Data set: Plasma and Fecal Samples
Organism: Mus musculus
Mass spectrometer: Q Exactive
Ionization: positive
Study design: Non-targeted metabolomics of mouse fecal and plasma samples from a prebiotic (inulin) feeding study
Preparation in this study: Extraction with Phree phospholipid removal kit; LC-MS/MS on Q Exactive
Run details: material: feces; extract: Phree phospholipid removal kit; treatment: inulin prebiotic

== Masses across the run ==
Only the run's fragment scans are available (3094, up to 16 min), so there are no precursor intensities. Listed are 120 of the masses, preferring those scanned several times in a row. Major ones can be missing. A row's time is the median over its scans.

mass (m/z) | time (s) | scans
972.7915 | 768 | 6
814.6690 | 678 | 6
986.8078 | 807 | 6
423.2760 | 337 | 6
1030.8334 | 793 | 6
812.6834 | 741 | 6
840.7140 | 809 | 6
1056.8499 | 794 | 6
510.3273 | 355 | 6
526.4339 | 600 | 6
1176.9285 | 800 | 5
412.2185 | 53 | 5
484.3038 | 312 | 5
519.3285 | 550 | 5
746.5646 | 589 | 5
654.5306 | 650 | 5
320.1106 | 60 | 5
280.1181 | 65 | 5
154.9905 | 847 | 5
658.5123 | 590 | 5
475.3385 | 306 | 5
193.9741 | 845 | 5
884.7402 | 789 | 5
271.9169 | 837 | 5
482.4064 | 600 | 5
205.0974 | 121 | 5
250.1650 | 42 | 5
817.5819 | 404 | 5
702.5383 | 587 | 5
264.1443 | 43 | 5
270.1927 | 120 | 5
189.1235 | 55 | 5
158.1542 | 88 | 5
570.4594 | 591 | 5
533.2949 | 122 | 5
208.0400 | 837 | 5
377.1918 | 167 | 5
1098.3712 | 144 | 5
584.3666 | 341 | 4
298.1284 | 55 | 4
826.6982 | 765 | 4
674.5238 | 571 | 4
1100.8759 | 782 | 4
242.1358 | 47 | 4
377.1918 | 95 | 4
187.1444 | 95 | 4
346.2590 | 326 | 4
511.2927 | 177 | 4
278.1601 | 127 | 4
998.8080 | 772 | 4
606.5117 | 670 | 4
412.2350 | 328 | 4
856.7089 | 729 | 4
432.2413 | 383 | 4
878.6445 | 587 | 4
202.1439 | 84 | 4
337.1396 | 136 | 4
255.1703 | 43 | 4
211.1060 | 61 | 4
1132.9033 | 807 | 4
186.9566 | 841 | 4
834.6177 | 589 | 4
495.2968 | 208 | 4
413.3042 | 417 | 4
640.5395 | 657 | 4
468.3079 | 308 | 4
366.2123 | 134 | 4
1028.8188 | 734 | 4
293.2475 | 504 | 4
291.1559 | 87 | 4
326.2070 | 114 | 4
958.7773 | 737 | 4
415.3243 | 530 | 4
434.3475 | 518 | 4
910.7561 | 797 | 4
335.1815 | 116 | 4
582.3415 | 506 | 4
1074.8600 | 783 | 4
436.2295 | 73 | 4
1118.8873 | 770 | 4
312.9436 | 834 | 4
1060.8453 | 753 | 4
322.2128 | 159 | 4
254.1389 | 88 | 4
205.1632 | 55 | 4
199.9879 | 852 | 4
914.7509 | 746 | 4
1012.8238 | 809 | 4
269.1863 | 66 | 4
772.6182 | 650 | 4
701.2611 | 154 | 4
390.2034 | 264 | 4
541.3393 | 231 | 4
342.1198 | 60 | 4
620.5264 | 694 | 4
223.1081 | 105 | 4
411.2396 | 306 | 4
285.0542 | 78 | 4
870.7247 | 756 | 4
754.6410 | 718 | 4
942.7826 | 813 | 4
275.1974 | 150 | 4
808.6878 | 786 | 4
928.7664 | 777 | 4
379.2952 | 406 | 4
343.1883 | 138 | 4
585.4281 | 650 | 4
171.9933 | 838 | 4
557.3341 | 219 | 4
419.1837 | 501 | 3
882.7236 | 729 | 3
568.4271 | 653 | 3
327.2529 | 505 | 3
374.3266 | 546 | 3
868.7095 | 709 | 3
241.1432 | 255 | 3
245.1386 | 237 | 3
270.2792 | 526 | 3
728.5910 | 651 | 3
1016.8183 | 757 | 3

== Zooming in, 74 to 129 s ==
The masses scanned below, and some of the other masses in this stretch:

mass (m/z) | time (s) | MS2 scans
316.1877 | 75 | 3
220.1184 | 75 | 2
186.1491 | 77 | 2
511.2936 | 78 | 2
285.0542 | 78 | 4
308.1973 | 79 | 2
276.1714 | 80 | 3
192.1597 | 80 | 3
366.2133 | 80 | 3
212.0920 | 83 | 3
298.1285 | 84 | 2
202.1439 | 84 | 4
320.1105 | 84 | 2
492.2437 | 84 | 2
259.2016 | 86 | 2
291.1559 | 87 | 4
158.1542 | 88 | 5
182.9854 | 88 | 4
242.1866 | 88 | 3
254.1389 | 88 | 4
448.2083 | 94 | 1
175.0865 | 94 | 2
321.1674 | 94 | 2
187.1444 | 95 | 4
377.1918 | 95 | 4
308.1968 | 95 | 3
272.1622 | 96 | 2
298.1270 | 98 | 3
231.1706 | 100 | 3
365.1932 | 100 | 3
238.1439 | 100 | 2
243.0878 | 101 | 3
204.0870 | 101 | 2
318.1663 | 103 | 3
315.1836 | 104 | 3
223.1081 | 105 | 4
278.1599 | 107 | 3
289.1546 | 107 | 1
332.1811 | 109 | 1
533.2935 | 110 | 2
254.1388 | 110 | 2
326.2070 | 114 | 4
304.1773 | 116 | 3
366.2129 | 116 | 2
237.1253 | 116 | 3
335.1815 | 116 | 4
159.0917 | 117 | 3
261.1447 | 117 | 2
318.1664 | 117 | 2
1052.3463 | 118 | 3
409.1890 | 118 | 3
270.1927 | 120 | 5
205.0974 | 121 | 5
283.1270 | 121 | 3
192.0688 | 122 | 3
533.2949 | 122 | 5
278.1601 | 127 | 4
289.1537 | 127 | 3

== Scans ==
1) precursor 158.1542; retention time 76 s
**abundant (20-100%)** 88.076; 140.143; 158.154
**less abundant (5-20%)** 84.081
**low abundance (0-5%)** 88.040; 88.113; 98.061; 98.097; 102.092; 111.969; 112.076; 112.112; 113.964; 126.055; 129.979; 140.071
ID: Ion C9H20NO+, likely [M+H]+ of C9H19NO; structure open.
Chance of each structure for C9H19NO [M+H]+: N-pentylbutanamide, CCCCCNC(=O)CCC: 0.10 | other: 0.90

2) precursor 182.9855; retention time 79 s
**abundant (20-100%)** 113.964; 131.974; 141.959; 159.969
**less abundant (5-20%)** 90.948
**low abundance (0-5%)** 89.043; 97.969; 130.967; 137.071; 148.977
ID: Reads as inorganic or metal-containing ion.

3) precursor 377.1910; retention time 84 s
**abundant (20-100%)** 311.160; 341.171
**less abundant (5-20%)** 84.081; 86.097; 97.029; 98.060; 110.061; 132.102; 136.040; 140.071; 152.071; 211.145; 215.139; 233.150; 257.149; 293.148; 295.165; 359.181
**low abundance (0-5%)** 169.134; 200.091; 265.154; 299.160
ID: Precursor loses 2 H2O to 341.171. Fragment formulas: 341.171 C16H25N2O6+, 311.160 C15H23N2O5+, 295.165 C15H23N2O4+, 136.040 C7H6NO2+, 132.102 C6H14NO2+, 86.097 C5H12N+. Ion formula probably C16H29N2O8+. Class: Carboxylic acids and derivatives.

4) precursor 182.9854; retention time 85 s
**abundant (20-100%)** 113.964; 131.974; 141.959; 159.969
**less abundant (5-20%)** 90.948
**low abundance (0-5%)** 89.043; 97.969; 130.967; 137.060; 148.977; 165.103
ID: Reads as inorganic or metal-containing ion.

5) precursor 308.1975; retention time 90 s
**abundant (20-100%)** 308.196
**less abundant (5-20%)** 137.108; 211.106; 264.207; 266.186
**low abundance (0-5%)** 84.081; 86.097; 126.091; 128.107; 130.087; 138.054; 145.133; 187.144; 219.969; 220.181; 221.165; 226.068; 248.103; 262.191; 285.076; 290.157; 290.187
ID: Precursor loses H2O to 290.187, C2H2O to 266.186, CO2 to 264.207. Fragment formulas: 264.207 C15H26N3O+, 137.108 C8H13N2+. Ion C16H26N3O3+, likely [M+H]+ of C16H25N3O3; structure open. Class: Carboxylic acids and derivatives.
Chance of each structure for C16H25N3O3 [M+H]+: CC(=O)NC(CCCCNCCCc1cccnc1)C(=O)O (in silico): 0.15 | CC(=O)NC(CCCCN=c1cc(C)n(C)c(C)c1)C(=O)O (in silico): 0.03 | other: 0.82

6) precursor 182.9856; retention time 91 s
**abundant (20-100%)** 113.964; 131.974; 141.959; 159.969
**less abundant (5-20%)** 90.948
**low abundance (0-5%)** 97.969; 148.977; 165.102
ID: Reads as inorganic or metal-containing ion.

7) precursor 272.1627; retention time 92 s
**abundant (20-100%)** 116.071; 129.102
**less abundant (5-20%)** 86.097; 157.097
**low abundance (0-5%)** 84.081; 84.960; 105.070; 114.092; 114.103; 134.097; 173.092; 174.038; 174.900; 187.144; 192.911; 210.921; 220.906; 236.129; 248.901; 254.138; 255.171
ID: By mass alone: 157.097 C7H13N2O2+, 129.102 C6H13N2O+, 116.071 C5H10NO2+, 86.097 C5H12N+. Possible markers: 86.097 (leucine or isoleucine immonium).

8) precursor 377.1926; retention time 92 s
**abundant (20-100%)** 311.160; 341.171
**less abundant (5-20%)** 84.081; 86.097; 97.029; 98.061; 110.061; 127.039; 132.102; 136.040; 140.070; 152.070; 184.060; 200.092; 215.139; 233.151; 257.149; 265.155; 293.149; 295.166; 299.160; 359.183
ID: Precursor loses H2O to 359.183. Ion formula probably C16H29N2O8+. Class: Carboxylic acids and derivatives.

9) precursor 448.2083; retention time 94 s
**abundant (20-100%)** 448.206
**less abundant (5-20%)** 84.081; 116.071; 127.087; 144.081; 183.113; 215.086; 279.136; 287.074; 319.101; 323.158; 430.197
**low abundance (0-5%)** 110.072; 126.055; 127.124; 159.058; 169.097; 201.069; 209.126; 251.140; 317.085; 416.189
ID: By mass alone: 144.081 C10H10N+, 127.087 C6H11N2O+, 126.055 C6H8NO2+, 116.071 C5H10NO2+, 84.081 C5H10N+. Possible markers: 84.081 (lysine or pipecolate immonium).

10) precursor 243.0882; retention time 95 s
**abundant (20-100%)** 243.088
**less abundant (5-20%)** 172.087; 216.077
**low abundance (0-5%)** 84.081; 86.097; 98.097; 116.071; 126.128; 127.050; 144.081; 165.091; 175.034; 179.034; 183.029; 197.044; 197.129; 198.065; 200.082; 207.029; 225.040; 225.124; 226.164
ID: Precursor loses HCN to 216.077, HNCO to 200.082. Peaks explained: 216.077 C11H10N3O2+, 200.082 C11H10N3O+, 172.087 C10H10N3+, 144.081 C10H10N+, 127.050 C5H7N2O2+. [M+H]+ of C12H10N4O2; best candidate, uncertain: lumichrome, Cc1cc2nc3[nH]c(=O)[nH]c(=O)c3nc2cc1C. Class: Pteridines and derivatives.
Chance of each structure for C12H10N4O2 [M+H]+: lumichrome, Cc1cc2nc3[nH]c(=O)[nH]c(=O)c3nc2cc1C: 0.56 | 3-ethyl-2-methylimidazo[4,5-g]quinoxaline-4,9-dione, CCn1c(C)nc2c1C(=O)c1nccnc1C2=O: 0.04 | 7,9-dimethyl-1H-benzo[g]pteridine-2,4-dione, Cc1cc(C)c2nc3[nH]c(=O)[nH]c(=O)c3nc2c1: 0.03 | other: 0.37

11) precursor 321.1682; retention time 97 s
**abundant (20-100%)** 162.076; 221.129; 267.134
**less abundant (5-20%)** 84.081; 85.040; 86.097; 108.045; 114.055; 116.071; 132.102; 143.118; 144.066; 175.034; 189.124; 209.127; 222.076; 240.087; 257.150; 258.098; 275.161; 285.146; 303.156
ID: By mass alone: 116.071 C5H10NO2+, 114.055 C5H8NO2+, 108.045 C6H6NO+, 86.097 C5H12N+, 85.040 C3H5N2O+. Formula candidates: C14H21N6O3+ 0.31.

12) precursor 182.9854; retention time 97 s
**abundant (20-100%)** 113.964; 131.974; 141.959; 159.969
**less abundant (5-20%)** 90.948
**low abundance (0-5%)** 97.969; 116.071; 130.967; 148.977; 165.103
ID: Reads as inorganic or metal-containing ion.

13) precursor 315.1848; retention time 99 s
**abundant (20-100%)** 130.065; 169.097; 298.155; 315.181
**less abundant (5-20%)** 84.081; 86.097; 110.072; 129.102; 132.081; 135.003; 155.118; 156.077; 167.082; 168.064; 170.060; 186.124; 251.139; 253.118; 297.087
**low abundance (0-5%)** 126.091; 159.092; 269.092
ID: By mass alone: 169.097 C8H13N2O2+, 132.081 C9H10N+, 130.065 C9H8N+, 86.097 C5H12N+, 84.081 C5H10N+. Possible markers: 130.065 (indole methylene), 86.097 (leucine or isoleucine immonium), 84.081 (lysine or pipecolate immonium).

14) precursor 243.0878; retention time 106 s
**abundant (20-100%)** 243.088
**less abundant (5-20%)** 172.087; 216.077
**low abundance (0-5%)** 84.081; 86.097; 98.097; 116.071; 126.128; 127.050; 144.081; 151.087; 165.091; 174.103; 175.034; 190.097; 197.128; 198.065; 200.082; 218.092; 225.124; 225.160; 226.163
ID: Precursor loses HCN to 216.077, HNCO to 200.082. [M+H]+ of C12H10N4O2; best candidate, uncertain: lumichrome, Cc1cc2nc3[nH]c(=O)[nH]c(=O)c3nc2cc1C.
Chance of each structure for C12H10N4O2 [M+H]+: lumichrome, Cc1cc2nc3[nH]c(=O)[nH]c(=O)c3nc2cc1C: 0.59 | 8,9-dimethyl-1H-pyrimido[5,4-c]cinnoline-2,4-dione, Cc1cc2nnc3c(=O)[nH]c(=O)[nH]c3c2cc1C: 0.06 | Cc1cc2nc3[nH]c(=O)c(=O)[nH]c3nc2cc1C: 0.05 | other: 0.30

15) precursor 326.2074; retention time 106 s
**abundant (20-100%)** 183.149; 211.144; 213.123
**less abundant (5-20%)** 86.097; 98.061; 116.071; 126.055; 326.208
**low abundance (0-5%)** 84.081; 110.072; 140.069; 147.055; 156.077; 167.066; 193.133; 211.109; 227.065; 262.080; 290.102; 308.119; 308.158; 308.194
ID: [M+H]+ of C16H27N3O4; a weak lead is Ile-Pro-Pro, CCC(C)C(N)C(=O)N1CCCC1C(=O)N1CCCC1C(=O)O or something close to it. Class: Polypeptides.
Chance of each structure for C16H27N3O4 [M+H]+: Ile-Pro-Pro, CCC(C)C(N)C(=O)N1CCCC1C(=O)N1CCCC1C(=O)O: 0.24 | Leu-Pro-Pro, CC(C)CC(N)C(=O)N1CCCC1C(=O)N1CCCC1C(=O)O: 0.22 | other: 0.54

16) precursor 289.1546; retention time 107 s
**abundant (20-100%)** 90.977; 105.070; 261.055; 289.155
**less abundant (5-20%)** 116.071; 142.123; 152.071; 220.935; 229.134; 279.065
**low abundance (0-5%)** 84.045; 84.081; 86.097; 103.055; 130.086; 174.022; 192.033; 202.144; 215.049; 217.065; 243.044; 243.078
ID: Precursor loses C2H4O2 to 229.134. Ion formula probably C16H21N2O3+. The call may need more than this one scan.

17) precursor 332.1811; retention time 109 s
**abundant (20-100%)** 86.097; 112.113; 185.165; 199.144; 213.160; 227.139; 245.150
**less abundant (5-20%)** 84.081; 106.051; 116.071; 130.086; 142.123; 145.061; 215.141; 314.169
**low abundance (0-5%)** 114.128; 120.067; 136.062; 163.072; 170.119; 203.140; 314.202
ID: Assigned product ions: 245.150 C11H21N2O4+, 227.139 C11H19N2O3+, 213.160 C11H21N2O2+, 199.144 C10H19N2O2+, 185.165 C10H21N2O+, 86.097 C5H12N+. Ion formula probably C14H26N3O6+.

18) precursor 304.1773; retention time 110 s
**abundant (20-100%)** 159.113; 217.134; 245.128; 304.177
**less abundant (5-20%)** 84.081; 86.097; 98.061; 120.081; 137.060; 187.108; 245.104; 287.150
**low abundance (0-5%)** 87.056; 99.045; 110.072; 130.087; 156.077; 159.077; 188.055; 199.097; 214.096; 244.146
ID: Precursor loses C3H9N to 245.104. Likely N=C(N)NCCCC1NC(=O)C(Cc2ccccc2)NC1=O or a close isomer (C15H21N5O2, [M+H]+). Class: Carboxylic acids and derivatives. This scan alone may not settle the call.

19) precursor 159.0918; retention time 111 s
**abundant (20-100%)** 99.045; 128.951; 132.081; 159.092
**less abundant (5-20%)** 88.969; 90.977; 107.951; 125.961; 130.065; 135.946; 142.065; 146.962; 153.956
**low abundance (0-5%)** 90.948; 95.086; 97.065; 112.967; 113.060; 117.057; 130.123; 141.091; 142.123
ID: Precursor loses NH3 to 142.065, HCN to 132.081. Ion formula C10H11N2+; adduct and structure open.

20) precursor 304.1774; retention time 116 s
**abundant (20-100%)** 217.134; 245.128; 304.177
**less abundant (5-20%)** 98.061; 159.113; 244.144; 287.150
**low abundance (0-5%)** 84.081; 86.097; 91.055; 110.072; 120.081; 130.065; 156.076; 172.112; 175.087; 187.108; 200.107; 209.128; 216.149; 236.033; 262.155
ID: Precursor loses NH3 to 287.150. Assigned ions: 287.150 C15H19N4O2+, 245.128 C14H17N2O2+, 244.144 C14H18N3O+, 217.134 C13H17N2O+, 159.113 C7H15N2O2+, 98.061 C5H8NO+. Likely N=C(N)NCCCC1NC(=O)C(Cc2ccccc2)NC1=O or a close isomer (C15H21N5O2, [M+H]+). Class: Carboxylic acids and derivatives.

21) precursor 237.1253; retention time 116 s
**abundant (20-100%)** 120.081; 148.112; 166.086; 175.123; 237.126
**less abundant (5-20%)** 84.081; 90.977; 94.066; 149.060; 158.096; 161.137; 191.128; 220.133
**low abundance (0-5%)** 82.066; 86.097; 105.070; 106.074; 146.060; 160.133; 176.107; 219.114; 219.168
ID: Peaks explained: 175.123 C11H15N2+, 166.086 C9H12NO2+, 158.096 C11H12N+, 148.112 C10H14N+, 120.081 C8H10N+, 84.081 C5H10N+. Ion C12H17N2O3+, likely [M+H]+ of C12H16N2O3; structure open.

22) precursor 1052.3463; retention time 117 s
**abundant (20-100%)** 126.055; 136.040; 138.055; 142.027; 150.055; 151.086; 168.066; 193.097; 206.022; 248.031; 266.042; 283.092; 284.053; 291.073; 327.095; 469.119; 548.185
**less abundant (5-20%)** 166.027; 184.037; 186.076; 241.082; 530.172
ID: By mass alone: 168.066 C8H10NO3+, 126.055 C6H8NO2+.

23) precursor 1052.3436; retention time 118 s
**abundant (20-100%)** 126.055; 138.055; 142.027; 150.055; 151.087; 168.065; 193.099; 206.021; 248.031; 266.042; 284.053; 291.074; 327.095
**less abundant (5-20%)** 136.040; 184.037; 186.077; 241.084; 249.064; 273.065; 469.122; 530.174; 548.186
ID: By mass alone: 151.087 C8H11N2O+.

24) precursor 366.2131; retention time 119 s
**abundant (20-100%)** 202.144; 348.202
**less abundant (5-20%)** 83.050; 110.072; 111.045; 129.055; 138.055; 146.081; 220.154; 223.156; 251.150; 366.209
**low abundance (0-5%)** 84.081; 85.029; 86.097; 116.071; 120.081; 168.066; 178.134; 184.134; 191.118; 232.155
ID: Ion formula probably C17H28N5O4+. The call may need more than this one scan.
Chance of each structure for C17H27N5O4 [M+H]+: CCC(C)C(NC(=O)C1CCCN1)C(=O)NC(Cc1cnc[nH]1)C(=O)O: 0.10 | CC(C)CC(NC(=O)C1CCCN1)C(=O)NC(Cc1cnc[nH]1)C(=O)O: 0.04 | other: 0.86

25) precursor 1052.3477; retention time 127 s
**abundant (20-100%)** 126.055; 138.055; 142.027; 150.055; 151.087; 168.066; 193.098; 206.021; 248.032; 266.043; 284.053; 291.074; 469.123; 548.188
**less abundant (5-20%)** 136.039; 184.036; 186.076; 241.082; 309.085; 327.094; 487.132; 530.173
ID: By mass alone: 151.087 C8H11N2O+, 138.055 C7H8NO2+, 126.055 C6H8NO2+.

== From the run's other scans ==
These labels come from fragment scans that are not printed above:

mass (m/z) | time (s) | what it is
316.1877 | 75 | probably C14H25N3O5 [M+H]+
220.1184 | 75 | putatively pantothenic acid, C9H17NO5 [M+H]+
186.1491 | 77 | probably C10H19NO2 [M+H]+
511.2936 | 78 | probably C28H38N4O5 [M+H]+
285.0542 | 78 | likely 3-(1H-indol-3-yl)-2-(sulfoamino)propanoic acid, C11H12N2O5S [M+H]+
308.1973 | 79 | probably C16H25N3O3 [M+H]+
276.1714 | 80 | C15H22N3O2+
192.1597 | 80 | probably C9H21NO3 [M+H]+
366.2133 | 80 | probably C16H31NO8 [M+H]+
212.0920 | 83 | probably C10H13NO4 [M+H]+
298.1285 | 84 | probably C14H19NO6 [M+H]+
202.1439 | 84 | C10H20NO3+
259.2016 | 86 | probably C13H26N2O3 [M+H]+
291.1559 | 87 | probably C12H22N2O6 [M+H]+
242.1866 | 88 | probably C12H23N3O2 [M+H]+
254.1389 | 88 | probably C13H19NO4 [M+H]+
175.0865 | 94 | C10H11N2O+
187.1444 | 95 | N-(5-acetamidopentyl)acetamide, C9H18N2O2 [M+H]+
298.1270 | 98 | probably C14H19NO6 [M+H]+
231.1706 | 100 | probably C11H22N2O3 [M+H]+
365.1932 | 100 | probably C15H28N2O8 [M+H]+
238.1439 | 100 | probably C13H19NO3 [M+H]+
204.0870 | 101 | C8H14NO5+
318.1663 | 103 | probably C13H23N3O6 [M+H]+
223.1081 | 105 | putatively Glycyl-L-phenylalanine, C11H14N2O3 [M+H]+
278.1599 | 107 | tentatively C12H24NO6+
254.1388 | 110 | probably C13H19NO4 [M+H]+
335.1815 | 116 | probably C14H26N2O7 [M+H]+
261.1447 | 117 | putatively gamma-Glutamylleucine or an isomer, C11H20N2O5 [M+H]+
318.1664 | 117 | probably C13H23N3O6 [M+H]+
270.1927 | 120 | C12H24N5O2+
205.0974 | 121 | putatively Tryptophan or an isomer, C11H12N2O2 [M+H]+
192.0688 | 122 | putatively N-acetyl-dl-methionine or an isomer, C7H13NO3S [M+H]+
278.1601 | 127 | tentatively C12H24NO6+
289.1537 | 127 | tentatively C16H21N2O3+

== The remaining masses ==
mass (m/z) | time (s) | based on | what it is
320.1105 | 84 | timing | probably [M+Na]+ of the molecule that gives 298.1285 (C14H19NO6)
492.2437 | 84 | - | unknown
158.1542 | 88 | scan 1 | probably C9H19NO [M+H]+
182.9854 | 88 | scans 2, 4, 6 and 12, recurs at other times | probably an inorganic or metal-containing ion (perhaps background, or a peak's tail)
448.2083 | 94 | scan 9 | unknown
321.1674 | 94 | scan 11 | unknown
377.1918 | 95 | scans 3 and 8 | tentatively C16H29N2O8+
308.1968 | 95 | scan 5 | probably C16H25N3O3 [M+H]+
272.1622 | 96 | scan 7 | unknown
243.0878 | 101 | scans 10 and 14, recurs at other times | tentatively lumichrome, C12H10N4O2 [M+H]+ (perhaps background, or a peak's tail)
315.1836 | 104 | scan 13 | unknown
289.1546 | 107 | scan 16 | tentatively C16H21N2O3+
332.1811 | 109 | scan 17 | tentatively C14H26N3O6+
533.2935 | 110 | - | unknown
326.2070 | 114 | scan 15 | tentatively Ile-Pro-Pro or an isomer, C16H27N3O4 [M+H]+
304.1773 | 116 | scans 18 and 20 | likely N=C(N)NCCCC1NC(=O)C(Cc2ccccc2)NC1=O or an isomer, C15H21N5O2 [M+H]+
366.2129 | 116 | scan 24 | tentatively C17H28N5O4+
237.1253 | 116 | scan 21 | probably C12H16N2O3 [M+H]+
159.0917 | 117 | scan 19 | probably C10H11N2+
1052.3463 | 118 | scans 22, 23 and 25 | unknown
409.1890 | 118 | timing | probably [2M+H]+ of the molecule that gives 205.0974 (putatively Tryptophan or an isomer)
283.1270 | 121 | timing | probably [M+Na]+ of the molecule that gives 261.1447 (putatively gamma-Glutamylleucine or an isomer)
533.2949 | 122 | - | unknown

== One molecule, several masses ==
- At 84 s, 2 masses probably come from one molecule, C14H19NO6: 298.1285 [M+H]+ and 320.1105 [M+Na]+.
- At 117 s, 2 masses probably come from one molecule, putatively gamma-Glutamylleucine or an isomer (C11H20N2O5): 261.1447 [M+H]+ and 283.1270 [M+Na]+.
- At 121 s, 2 masses probably come from one molecule, putatively Tryptophan or an isomer (C11H12N2O2): 205.0974 [M+H]+ and 409.1890 [2M+H]+.